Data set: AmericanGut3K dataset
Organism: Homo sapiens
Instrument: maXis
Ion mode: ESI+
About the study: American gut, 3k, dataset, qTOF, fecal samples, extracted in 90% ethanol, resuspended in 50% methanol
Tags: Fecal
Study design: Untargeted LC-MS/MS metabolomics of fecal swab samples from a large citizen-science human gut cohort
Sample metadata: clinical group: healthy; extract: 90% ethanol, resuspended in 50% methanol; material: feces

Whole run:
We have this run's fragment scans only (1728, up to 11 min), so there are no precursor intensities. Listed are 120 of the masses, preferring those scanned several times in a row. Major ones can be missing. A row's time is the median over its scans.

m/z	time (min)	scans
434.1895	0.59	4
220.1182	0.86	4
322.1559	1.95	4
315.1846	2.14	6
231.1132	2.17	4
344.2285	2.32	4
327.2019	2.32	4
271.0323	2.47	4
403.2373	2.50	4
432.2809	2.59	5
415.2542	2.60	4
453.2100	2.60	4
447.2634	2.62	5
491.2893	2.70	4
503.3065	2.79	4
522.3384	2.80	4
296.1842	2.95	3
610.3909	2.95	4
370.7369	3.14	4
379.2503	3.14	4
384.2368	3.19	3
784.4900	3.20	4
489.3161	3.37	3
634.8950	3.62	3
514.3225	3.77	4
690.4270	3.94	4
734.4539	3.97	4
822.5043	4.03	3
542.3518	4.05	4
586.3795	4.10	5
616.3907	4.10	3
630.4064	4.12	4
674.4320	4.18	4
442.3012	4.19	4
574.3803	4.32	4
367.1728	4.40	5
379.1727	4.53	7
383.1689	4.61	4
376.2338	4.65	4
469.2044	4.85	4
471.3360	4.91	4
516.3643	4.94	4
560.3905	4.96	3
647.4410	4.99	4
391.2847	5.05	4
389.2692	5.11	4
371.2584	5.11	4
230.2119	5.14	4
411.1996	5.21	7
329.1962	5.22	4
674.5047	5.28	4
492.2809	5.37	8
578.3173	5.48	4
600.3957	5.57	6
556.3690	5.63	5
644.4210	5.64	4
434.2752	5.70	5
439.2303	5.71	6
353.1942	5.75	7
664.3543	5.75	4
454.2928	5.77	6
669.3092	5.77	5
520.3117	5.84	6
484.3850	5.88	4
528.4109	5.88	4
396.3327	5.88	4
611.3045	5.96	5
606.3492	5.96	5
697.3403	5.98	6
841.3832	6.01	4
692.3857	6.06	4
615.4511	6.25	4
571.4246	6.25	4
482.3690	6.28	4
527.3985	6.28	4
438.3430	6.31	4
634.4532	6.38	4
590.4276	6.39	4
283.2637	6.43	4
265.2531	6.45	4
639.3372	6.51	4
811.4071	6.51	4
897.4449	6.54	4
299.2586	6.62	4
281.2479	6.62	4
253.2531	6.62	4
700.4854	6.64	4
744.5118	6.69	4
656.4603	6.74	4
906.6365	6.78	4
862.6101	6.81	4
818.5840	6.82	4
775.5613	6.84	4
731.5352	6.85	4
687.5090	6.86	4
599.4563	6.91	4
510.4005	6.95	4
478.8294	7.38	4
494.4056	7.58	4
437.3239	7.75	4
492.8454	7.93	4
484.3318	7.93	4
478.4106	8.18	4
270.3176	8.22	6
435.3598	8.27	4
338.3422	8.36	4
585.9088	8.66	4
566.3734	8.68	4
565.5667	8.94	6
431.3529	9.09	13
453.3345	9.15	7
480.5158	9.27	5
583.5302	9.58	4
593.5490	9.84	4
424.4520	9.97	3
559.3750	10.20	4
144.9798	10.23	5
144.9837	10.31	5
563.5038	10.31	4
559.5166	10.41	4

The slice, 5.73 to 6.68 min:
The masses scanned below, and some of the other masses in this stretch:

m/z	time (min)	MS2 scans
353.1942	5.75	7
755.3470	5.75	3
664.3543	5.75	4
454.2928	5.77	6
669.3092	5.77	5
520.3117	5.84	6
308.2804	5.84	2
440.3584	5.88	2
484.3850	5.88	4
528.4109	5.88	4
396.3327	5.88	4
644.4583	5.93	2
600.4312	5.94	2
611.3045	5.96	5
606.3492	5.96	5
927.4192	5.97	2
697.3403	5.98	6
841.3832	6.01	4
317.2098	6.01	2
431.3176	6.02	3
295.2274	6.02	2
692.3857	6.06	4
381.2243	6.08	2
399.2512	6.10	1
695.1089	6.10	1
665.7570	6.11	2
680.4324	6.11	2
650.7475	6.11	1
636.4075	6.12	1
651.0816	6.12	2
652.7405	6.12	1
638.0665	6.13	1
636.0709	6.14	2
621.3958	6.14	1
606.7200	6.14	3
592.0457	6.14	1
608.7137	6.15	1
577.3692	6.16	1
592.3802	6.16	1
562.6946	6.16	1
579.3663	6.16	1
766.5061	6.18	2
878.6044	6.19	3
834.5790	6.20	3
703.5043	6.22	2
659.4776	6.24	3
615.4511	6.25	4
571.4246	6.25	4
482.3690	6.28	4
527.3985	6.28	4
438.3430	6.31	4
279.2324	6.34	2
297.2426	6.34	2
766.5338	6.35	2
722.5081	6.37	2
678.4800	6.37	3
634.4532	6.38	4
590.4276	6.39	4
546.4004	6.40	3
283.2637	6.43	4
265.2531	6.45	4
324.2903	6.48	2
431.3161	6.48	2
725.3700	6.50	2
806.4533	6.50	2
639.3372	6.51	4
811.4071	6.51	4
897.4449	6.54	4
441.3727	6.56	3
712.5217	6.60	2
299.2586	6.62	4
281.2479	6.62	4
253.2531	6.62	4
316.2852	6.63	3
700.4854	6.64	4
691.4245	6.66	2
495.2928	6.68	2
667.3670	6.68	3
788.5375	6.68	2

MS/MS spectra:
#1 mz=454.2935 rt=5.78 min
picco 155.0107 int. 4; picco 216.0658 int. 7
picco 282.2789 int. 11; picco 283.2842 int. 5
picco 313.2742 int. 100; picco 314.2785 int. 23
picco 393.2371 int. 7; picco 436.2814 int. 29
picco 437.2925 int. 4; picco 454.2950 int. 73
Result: [M+H]+ of LPE 16:0, C21H44NO7P (rule-based lipid annotation). The spectrum gives chain length, not branching or attachment site.
Annotated peaks:
- m/z 282.2789 C18H36NO+
- m/z 313.2742 C19H37O3+
- m/z 393.2371 C19H38O6P+ (loss of C2H7NO)
- m/z 436.2814 C21H43NO6P+ (loss of H2O)
- m/z 454.2950 precursor

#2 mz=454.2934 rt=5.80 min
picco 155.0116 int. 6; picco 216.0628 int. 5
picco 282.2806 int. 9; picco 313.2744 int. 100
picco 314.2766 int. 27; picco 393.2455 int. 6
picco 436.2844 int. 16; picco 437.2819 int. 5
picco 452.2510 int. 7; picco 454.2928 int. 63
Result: lysophosphatidylethanolamine; LPE 16:0; C21H44NO7P; [M+H]+.
Annotated peaks:
- m/z 216.0628 C5H15NO6P+
- m/z 313.2744 C19H37O3+
- m/z 454.2928 precursor

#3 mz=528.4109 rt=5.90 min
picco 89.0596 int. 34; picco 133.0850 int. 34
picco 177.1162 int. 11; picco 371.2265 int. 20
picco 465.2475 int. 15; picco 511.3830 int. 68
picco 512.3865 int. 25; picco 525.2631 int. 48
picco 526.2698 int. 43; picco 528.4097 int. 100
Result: Ion C26H58NO9+, likely [M+NH4]+ of C26H54O9; structure open. (p = 0.98).
Candidates for C26H54O9 [M+NH4]+, with the chance of each:
- CCCCCCCCCCOCCOCCOCCOCCOCCOCCOCCOCCO 45%
- CC(C)CCCCCCCOCCOCCOCCOCCOCCOCCOCCOCCO 5%
- CCCCCC(CCC)COCCOCCOCCOCCOCCOCCOCCOCCO 4%
- none of these 46%
Annotated peaks:
- m/z 89.0596 C4H9O2+
- m/z 371.2265 C16H35O9+
- m/z 511.3830 C26H55O9+ (loss of NH3)
- m/z 528.4097 precursor

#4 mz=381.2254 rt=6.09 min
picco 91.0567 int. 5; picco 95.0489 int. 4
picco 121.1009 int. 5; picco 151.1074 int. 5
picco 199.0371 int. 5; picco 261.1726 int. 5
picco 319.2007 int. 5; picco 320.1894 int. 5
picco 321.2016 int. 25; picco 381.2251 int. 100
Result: Tentative composition C19H34NaO6+. A better scan would help confirm this.

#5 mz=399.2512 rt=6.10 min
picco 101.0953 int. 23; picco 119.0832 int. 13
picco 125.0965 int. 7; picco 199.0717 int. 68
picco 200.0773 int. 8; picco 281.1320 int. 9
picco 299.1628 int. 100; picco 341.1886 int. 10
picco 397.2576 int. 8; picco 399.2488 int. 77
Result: Tentatively Tri(butoxyethyl)phosphate, CCCCOCCOP(=O)(OCCOCCCC)OCCOCCCC (C18H39O7P, [M+H]+). (p = 0.57).
Candidates for C18H39O7P [M+H]+, with the chance of each:
- Tri(butoxyethyl)phosphate, CCCCOCCOP(=O)(OCCOCCCC)OCCOCCCC 71%
- tris[1-(2-methylpropoxy)ethyl] phosphate, CC(C)COC(C)OP(=O)(OC(C)OCC(C)C)OC(C)OCC(C)C 6%
- none of these 23%
Annotated peaks:
- m/z 101.0953 C6H13O+
- m/z 125.0965 C8H13O+
- m/z 199.0717 C6H16O5P+
- m/z 299.1628 C12H28O6P+
- m/z 399.2488 precursor

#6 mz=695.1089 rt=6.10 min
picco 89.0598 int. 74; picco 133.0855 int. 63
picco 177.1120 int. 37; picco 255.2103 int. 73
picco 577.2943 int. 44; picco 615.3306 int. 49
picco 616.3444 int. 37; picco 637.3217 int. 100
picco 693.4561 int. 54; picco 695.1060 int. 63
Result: Low-mass fragments fit 89.0598 C4H9O2+. Commonly read as 89.0598 (polyethylene glycol unit), though other structures fit.

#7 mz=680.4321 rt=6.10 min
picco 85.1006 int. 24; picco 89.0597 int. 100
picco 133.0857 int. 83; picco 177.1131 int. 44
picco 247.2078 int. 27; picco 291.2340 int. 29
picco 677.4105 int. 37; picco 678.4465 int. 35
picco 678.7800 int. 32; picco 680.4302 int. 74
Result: Low-mass fragments fit 89.0597 C4H9O2+, 85.1006 C6H13+. Commonly read as 89.0597 (polyethylene glycol unit), though other structures fit.

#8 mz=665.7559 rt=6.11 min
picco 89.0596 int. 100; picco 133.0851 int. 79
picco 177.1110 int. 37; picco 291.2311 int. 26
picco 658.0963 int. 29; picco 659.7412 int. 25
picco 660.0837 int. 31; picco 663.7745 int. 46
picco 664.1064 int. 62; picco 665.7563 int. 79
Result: Low-mass fragments fit 89.0596 C4H9O2+. Commonly read as 89.0596 (polyethylene glycol unit), though other structures fit.

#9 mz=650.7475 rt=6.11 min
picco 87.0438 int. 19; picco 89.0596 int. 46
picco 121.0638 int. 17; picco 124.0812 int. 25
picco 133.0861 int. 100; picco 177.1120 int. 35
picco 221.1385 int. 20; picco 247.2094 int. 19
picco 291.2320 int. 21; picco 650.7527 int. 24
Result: Low-mass fragments fit 89.0596 C4H9O2+, 87.0438 C4H7O2+. Commonly read as 89.0596 (polyethylene glycol unit), though other structures fit.

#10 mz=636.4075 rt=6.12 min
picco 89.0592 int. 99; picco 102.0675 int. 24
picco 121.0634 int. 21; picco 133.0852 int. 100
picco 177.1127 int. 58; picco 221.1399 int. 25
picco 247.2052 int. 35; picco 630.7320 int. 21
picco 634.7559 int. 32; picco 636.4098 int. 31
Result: Low-mass fragments fit 89.0592 C4H9O2+. Commonly read as 89.0592 (polyethylene glycol unit), though other structures fit.

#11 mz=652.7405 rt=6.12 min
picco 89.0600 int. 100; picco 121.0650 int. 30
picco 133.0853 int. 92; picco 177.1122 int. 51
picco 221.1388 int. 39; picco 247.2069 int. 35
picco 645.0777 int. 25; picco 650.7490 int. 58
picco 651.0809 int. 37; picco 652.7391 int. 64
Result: Low-mass fragments fit 121.0650 C8H9O+, 89.0600 C4H9O2+. Commonly read as 89.0600 (polyethylene glycol unit), though other structures fit.

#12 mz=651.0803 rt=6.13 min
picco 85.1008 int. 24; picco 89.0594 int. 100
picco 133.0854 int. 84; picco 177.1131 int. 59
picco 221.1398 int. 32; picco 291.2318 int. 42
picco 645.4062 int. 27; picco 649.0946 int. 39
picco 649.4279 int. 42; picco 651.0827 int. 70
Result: Low-mass fragments fit 89.0594 C4H9O2+, 85.1008 C6H13+. Commonly read as 89.0594 (polyethylene glycol unit), though other structures fit.

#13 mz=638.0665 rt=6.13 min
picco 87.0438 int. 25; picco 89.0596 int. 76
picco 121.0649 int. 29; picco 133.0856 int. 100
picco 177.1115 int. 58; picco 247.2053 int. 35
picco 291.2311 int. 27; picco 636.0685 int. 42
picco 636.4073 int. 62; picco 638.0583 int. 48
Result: Low-mass fragments fit 121.0649 C8H9O+, 89.0596 C4H9O2+, 87.0438 C4H7O2+. Commonly read as 89.0596 (polyethylene glycol unit), though other structures fit.

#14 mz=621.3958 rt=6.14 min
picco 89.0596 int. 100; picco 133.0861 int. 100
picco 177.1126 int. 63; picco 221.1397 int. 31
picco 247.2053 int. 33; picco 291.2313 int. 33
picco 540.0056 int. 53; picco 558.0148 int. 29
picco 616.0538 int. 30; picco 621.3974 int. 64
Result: Low-mass fragments fit 89.0596 C4H9O2+. Commonly read as 89.0596 (polyethylene glycol unit), though other structures fit.

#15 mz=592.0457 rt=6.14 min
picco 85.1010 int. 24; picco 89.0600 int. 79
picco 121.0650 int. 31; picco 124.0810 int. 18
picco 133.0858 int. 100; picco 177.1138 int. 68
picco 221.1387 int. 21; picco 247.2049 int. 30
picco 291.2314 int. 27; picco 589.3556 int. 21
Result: Low-mass fragments fit 121.0650 C8H9O+, 89.0600 C4H9O2+, 85.1010 C6H13+. Commonly read as 89.0600 (polyethylene glycol unit), though other structures fit.

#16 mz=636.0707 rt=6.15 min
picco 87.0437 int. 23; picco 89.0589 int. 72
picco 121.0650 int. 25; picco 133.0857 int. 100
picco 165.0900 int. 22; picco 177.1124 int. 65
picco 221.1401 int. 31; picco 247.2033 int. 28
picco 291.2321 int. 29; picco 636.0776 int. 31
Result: Low-mass fragments fit 121.0650 C8H9O+, 89.0589 C4H9O2+, 87.0437 C4H7O2+. Commonly read as 89.0589 (polyethylene glycol unit), though other structures fit.

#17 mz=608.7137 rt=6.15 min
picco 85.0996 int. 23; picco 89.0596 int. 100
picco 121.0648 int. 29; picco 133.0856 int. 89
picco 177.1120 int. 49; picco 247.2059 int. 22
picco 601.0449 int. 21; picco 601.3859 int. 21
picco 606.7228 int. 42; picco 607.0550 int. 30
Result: Low-mass fragments fit 89.0596 C4H9O2+. Commonly read as 89.0596 (polyethylene glycol unit), though other structures fit.

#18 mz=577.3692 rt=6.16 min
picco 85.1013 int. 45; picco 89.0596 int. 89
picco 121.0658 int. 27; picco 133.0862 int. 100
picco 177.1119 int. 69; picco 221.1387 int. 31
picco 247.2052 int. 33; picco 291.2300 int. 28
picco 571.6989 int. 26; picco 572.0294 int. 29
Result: Low-mass fragments fit 89.0596 C4H9O2+, 85.1013 C6H13+. Commonly read as 89.0596 (polyethylene glycol unit), though other structures fit.

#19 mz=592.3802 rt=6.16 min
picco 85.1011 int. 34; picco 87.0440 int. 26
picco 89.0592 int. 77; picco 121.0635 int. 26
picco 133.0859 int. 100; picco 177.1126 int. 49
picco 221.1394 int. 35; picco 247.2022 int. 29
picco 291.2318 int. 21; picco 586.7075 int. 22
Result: Low-mass fragments fit 89.0592 C4H9O2+, 87.0440 C4H7O2+, 85.1011 C6H13+. Commonly read as 89.0592 (polyethylene glycol unit), though other structures fit.

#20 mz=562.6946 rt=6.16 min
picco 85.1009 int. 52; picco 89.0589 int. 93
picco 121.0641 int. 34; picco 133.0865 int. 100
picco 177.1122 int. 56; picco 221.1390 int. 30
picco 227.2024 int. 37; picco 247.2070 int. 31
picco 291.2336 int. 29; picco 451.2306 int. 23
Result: Low-mass fragments fit 89.0589 C4H9O2+, 85.1009 C6H13+. Commonly read as 89.0589 (polyethylene glycol unit), though other structures fit.

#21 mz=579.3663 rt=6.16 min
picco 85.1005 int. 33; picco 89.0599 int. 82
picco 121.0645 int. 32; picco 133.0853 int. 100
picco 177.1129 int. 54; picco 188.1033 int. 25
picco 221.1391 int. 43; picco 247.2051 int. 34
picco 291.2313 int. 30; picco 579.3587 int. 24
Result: Low-mass fragments fit 89.0599 C4H9O2+, 85.1005 C6H13+. Commonly read as 89.0599 (polyethylene glycol unit), though other structures fit.

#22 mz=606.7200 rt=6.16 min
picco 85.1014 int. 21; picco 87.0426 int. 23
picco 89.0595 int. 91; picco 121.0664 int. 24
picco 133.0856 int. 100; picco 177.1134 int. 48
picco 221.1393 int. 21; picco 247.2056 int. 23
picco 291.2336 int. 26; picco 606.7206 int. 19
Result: Low-mass fragments fit 89.0595 C4H9O2+, 85.1014 C6H13+. Commonly read as 89.0595 (polyethylene glycol unit), though other structures fit.

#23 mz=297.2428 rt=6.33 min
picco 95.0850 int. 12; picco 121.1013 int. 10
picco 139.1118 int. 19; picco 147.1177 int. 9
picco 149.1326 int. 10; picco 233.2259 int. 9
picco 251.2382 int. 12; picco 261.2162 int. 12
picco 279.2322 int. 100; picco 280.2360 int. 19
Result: Ion C18H33O3+, likely [M+H]+ of C18H32O3; structure open. (p = 0.87).
Annotated peaks:
- m/z 95.0850 C7H11+
- m/z 121.1013 C9H13+
- m/z 139.1118 C9H15O+
- m/z 149.1326 C11H17+
- m/z 233.2259 C17H29+ (loss of CH2O2 + H2O)
- m/z 279.2322 C18H31O2+ (loss of H2O)

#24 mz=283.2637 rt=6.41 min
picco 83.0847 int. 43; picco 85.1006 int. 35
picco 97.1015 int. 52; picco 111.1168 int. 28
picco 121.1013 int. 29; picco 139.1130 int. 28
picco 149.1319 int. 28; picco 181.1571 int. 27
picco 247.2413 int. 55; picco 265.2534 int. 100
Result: The ion is C18H35O2+. (p = 1.00).
Annotated peaks:
- m/z 83.0847 C6H11+
- m/z 85.1006 C6H13+
- m/z 97.1015 C7H13+
- m/z 111.1168 C8H15+
- m/z 121.1013 C9H13+
- m/z 149.1319 C11H17+
- m/z 247.2413 C18H31+ (loss of 2 H2O)
- m/z 265.2534 C18H33O+ (loss of H2O)

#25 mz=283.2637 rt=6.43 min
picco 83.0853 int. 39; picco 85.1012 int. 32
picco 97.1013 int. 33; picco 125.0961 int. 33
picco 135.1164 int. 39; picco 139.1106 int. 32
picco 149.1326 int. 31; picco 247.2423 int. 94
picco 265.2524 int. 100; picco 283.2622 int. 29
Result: The ion is C18H35O2+. (p = 1.00).
Annotated peaks:
- m/z 83.0853 C6H11+
- m/z 85.1012 C6H13+
- m/z 97.1013 C7H13+
- m/z 125.0961 C8H13O+
- m/z 135.1164 C10H15+
- m/z 139.1106 C9H15O+
- m/z 149.1326 C11H17+
- m/z 247.2423 C18H31+ (loss of 2 H2O)
- m/z 265.2524 C18H33O+ (loss of H2O)
- m/z 283.2622 precursor

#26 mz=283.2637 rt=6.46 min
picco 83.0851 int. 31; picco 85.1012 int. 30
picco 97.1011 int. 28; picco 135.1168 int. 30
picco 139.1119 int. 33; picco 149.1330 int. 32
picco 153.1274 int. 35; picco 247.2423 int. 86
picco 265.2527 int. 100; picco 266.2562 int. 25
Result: The ion is C18H35O2+. (p = 1.00).
Annotated peaks:
- m/z 83.0851 C6H11+
- m/z 85.1012 C6H13+
- m/z 97.1011 C7H13+
- m/z 135.1168 C10H15+
- m/z 139.1119 C9H15O+
- m/z 149.1330 C11H17+
- m/z 153.1274 C10H17O+
- m/z 247.2423 C18H31+ (loss of 2 H2O)
- m/z 265.2527 C18H33O+ (loss of H2O)

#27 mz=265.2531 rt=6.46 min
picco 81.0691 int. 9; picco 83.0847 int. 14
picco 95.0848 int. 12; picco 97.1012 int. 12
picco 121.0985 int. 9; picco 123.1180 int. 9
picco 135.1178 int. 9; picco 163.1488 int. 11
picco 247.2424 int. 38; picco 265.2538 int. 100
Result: The ion is C18H33O+. (p = 1.00).
Annotated peaks:
- m/z 81.0691 C6H9+
- m/z 83.0847 C6H11+
- m/z 95.0848 C7H11+
- m/z 97.1012 C7H13+
- m/z 163.1488 C12H19+
- m/z 247.2424 C18H31+ (loss of H2O)
- m/z 265.2538 precursor

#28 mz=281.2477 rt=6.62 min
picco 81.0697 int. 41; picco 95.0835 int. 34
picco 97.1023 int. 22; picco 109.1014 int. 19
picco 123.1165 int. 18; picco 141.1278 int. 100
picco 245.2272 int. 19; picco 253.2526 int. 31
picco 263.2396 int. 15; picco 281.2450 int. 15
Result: The ion is C18H33O2+. (p = 1.00).
Annotated peaks:
- m/z 81.0697 C6H9+
- m/z 109.1014 C8H13+
- m/z 123.1165 C9H15+
- m/z 141.1278 C9H17O+
- m/z 245.2272 C18H29+ (loss of 2 H2O)
- m/z 253.2526 C17H33O+ (loss of CO)
- m/z 281.2450 precursor

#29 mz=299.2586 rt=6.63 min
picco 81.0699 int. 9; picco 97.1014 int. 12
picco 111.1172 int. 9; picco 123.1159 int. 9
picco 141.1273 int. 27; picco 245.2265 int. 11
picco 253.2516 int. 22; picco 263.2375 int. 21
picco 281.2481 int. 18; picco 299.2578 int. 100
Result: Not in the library, but it fragments like FA 18:2 offset by +18.0106 = +H2O. That gives C18H35O3+. The formula is firmer than the structure.
Annotated peaks:
- m/z 81.0699 C6H9+
- m/z 97.1014 C7H13+
- m/z 111.1172 C8H15+
- m/z 123.1159 C9H15+
- m/z 141.1273 C9H17O+
- m/z 245.2265 C18H29+ (loss of 3 H2O)
- m/z 263.2375 C18H31O+ (loss of 2 H2O)
- m/z 281.2481 C18H33O2+ (loss of H2O)
- m/z 299.2578 precursor

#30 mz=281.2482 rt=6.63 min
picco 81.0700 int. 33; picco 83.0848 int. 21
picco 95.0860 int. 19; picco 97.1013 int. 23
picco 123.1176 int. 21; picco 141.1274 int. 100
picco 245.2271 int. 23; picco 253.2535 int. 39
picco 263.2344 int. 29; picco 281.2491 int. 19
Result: The ion is C18H33O2+. (p = 1.00).
Annotated peaks:
- m/z 81.0700 C6H9+
- m/z 83.0848 C6H11+
- m/z 95.0860 C7H11+
- m/z 97.1013 C7H13+
- m/z 141.1274 C9H17O+
- m/z 245.2271 C18H29+ (loss of 2 H2O)
- m/z 253.2535 C17H33O+ (loss of CO)
- m/z 281.2491 precursor

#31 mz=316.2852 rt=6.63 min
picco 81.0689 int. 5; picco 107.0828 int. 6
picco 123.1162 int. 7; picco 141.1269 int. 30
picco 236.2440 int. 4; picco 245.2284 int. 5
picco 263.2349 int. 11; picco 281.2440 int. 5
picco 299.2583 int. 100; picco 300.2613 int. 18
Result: Ion C18H38NO3+, likely [M+NH4]+ of C18H34O3; structure open. (p = 0.96). Likely class: Fatty Acyls.
Candidates for C18H34O3 [M+NH4]+, with the chance of each:
- 10-Oxooctadecanoic acid, CCCCCCCCC(=O)CCCCCCCCC(=O)O 28%
- FA 18:1+1O, CCCCCCCCC1OC1CCCCCCCC(=O)O 5%
- none of these 67%
Annotated peaks:
- m/z 81.0689 C6H9+
- m/z 123.1162 C9H15+
- m/z 141.1269 C9H17O+
- m/z 263.2349 C18H31O+ (loss of 2 H2O + NH3)
- m/z 299.2583 C18H35O3+ (loss of NH3)

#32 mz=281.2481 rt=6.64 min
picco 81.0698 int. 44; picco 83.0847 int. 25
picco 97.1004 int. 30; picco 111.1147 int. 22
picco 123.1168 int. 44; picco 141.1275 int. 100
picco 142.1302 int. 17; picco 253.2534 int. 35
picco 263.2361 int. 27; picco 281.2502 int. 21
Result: Elutes with scan 31, and together they fit one molecule, C18H34O3, as [M+NH4]+ there and [M+H-H2O]+ here. So this ion is probably C18H33O2+.
Annotated peaks:
- m/z 81.0698 C6H9+
- m/z 83.0847 C6H11+
- m/z 97.1004 C7H13+
- m/z 123.1168 C9H15+
- m/z 141.1275 C9H17O+
- m/z 253.2534 C17H33O+ (loss of CO)
- m/z 263.2361 C18H31O+ (loss of H2O)
- m/z 281.2502 precursor

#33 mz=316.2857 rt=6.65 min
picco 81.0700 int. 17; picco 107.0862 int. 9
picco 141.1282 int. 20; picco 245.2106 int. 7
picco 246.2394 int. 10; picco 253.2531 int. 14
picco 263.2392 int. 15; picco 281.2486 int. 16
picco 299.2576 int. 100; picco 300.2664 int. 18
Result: Ion C18H38NO3+, likely [M+NH4]+ of C18H34O3; structure open. (p = 0.94).
Candidates for C18H34O3 [M+NH4]+, with the chance of each:
- 10-Oxooctadecanoic acid, CCCCCCCCC(=O)CCCCCCCCC(=O)O 28%
- FA 18:1+1O, CCCCCCCCC1OC1CCCCCCCC(=O)O 5%
- none of these 67%
Annotated peaks:
- m/z 81.0700 C6H9+
- m/z 107.0862 C8H11+
- m/z 245.2106 C14H29O3+ (loss of C4H9N)
- m/z 253.2531 C17H33O+ (loss of CH5NO2)
- m/z 281.2486 C18H33O2+ (loss of H2O + NH3)
- m/z 299.2576 C18H35O3+ (loss of NH3)

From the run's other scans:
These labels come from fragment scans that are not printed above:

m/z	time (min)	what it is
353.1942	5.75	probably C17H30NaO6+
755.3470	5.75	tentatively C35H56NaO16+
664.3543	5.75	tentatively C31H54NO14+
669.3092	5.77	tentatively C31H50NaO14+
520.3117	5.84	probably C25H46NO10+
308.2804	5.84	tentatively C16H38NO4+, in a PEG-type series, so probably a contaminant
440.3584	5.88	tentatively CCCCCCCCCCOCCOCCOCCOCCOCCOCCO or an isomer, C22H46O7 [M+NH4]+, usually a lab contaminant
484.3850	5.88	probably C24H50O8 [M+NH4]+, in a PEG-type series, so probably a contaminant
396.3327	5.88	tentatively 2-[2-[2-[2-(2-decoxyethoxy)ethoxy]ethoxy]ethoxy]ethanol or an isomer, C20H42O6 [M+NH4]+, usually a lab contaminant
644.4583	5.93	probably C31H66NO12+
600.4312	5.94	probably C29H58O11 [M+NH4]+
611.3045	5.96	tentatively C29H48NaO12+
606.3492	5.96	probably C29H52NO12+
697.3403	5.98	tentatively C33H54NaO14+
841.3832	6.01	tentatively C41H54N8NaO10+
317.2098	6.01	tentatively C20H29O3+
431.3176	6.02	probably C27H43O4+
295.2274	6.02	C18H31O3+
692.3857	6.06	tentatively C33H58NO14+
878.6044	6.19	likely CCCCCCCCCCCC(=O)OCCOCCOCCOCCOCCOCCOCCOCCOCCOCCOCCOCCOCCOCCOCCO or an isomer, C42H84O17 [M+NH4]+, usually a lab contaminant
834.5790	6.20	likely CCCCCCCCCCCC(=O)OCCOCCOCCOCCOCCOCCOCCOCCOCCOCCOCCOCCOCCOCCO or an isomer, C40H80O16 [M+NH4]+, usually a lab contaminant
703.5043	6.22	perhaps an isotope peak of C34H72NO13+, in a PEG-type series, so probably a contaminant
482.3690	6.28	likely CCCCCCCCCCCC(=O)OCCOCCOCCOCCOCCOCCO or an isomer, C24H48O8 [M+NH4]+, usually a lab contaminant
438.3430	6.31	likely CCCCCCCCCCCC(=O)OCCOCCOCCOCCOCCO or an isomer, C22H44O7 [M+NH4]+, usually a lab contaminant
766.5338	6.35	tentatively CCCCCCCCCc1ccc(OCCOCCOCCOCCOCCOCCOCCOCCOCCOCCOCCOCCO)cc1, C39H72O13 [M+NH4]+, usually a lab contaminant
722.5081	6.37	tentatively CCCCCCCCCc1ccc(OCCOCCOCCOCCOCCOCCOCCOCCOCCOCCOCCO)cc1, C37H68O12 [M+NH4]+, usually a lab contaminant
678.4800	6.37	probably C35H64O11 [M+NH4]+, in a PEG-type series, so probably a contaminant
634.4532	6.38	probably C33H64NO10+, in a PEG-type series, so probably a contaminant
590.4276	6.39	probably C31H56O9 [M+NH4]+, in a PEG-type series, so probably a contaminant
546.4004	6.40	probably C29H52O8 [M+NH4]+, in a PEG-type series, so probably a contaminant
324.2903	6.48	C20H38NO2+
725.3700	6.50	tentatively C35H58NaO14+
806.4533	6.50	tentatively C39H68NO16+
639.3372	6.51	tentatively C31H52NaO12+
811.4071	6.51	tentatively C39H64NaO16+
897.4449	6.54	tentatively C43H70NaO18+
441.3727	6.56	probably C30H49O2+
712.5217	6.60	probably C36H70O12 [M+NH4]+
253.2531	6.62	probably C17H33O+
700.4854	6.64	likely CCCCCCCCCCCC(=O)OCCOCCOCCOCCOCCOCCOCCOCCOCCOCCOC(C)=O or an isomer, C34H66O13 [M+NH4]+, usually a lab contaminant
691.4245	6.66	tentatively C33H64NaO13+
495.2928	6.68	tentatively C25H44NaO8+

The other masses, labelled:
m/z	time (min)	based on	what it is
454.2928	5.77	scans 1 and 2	LPE 16:0, C21H44NO7P [M+H]+
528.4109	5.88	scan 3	probably C26H54O9 [M+NH4]+, in a PEG-type series, so probably a contaminant
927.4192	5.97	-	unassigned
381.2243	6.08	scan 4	tentatively C19H34NaO6+
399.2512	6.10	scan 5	tentatively Tri(butoxyethyl)phosphate, C18H39O7P [M+H]+, usually a lab contaminant
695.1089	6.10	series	probably an ethoxylated polymer, in a series 44.026 Da apart in neutral mass
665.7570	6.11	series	probably an ethoxylated polymer, in a series 44.026 Da apart in neutral mass
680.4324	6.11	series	probably an ethoxylated polymer, in a series 44.026 Da apart in neutral mass
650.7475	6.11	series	probably an ethoxylated polymer, in a series 44.026 Da apart in neutral mass
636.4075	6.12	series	probably an ethoxylated polymer, in a series 44.026 Da apart in neutral mass
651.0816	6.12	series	probably an ethoxylated polymer, in a series 44.026 Da apart in neutral mass
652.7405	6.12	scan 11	unassigned
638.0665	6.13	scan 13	unassigned
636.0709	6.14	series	probably an ethoxylated polymer, in a series 44.026 Da apart in neutral mass
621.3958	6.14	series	probably an ethoxylated polymer, in a series 44.026 Da apart in neutral mass
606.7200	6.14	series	probably an ethoxylated polymer, in a series 44.026 Da apart in neutral mass
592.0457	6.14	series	probably an ethoxylated polymer, in a series 44.026 Da apart in neutral mass
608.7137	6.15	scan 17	unassigned
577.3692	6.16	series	probably an ethoxylated polymer, in a series 44.026 Da apart in neutral mass
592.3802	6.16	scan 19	unassigned
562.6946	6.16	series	probably an ethoxylated polymer, in a series 44.026 Da apart in neutral mass
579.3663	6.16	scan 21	unassigned
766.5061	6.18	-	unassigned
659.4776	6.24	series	probably an ethoxylated polymer, in a series 44.026 Da apart in neutral mass
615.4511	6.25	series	probably an ethoxylated polymer, in a series 44.026 Da apart in neutral mass
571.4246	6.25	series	probably an ethoxylated polymer, in a series 44.026 Da apart in neutral mass
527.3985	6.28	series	probably an ethoxylated polymer, in a series 44.026 Da apart in neutral mass
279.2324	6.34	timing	probably [M+H-H2O]+ of the molecule that gives 297.2426 (C18H32O3)
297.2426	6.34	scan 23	probably C18H32O3 [M+H]+
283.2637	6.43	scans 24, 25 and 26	C18H35O2+
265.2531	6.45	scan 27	C18H33O+
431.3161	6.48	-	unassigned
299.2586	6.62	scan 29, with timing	probably [M+H]+ of the molecule that gives 316.2852 (C18H34O3)
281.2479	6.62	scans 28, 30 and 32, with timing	probably [M+H-H2O]+ of the molecule that gives 316.2852 (C18H34O3)
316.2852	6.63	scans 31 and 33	probably C18H34O3 [M+NH4]+
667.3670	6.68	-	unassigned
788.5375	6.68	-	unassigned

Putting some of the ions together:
- At 6.34 min, 2 masses probably come from one molecule, C18H32O3: 297.2426 [M+H]+ and 279.2324 [M+H-H2O]+.
- At 6.63 min, 3 masses probably come from one molecule, C18H34O3: 316.2852 [M+NH4]+, 299.2586 [M+H]+ and 281.2479 [M+H-H2O]+.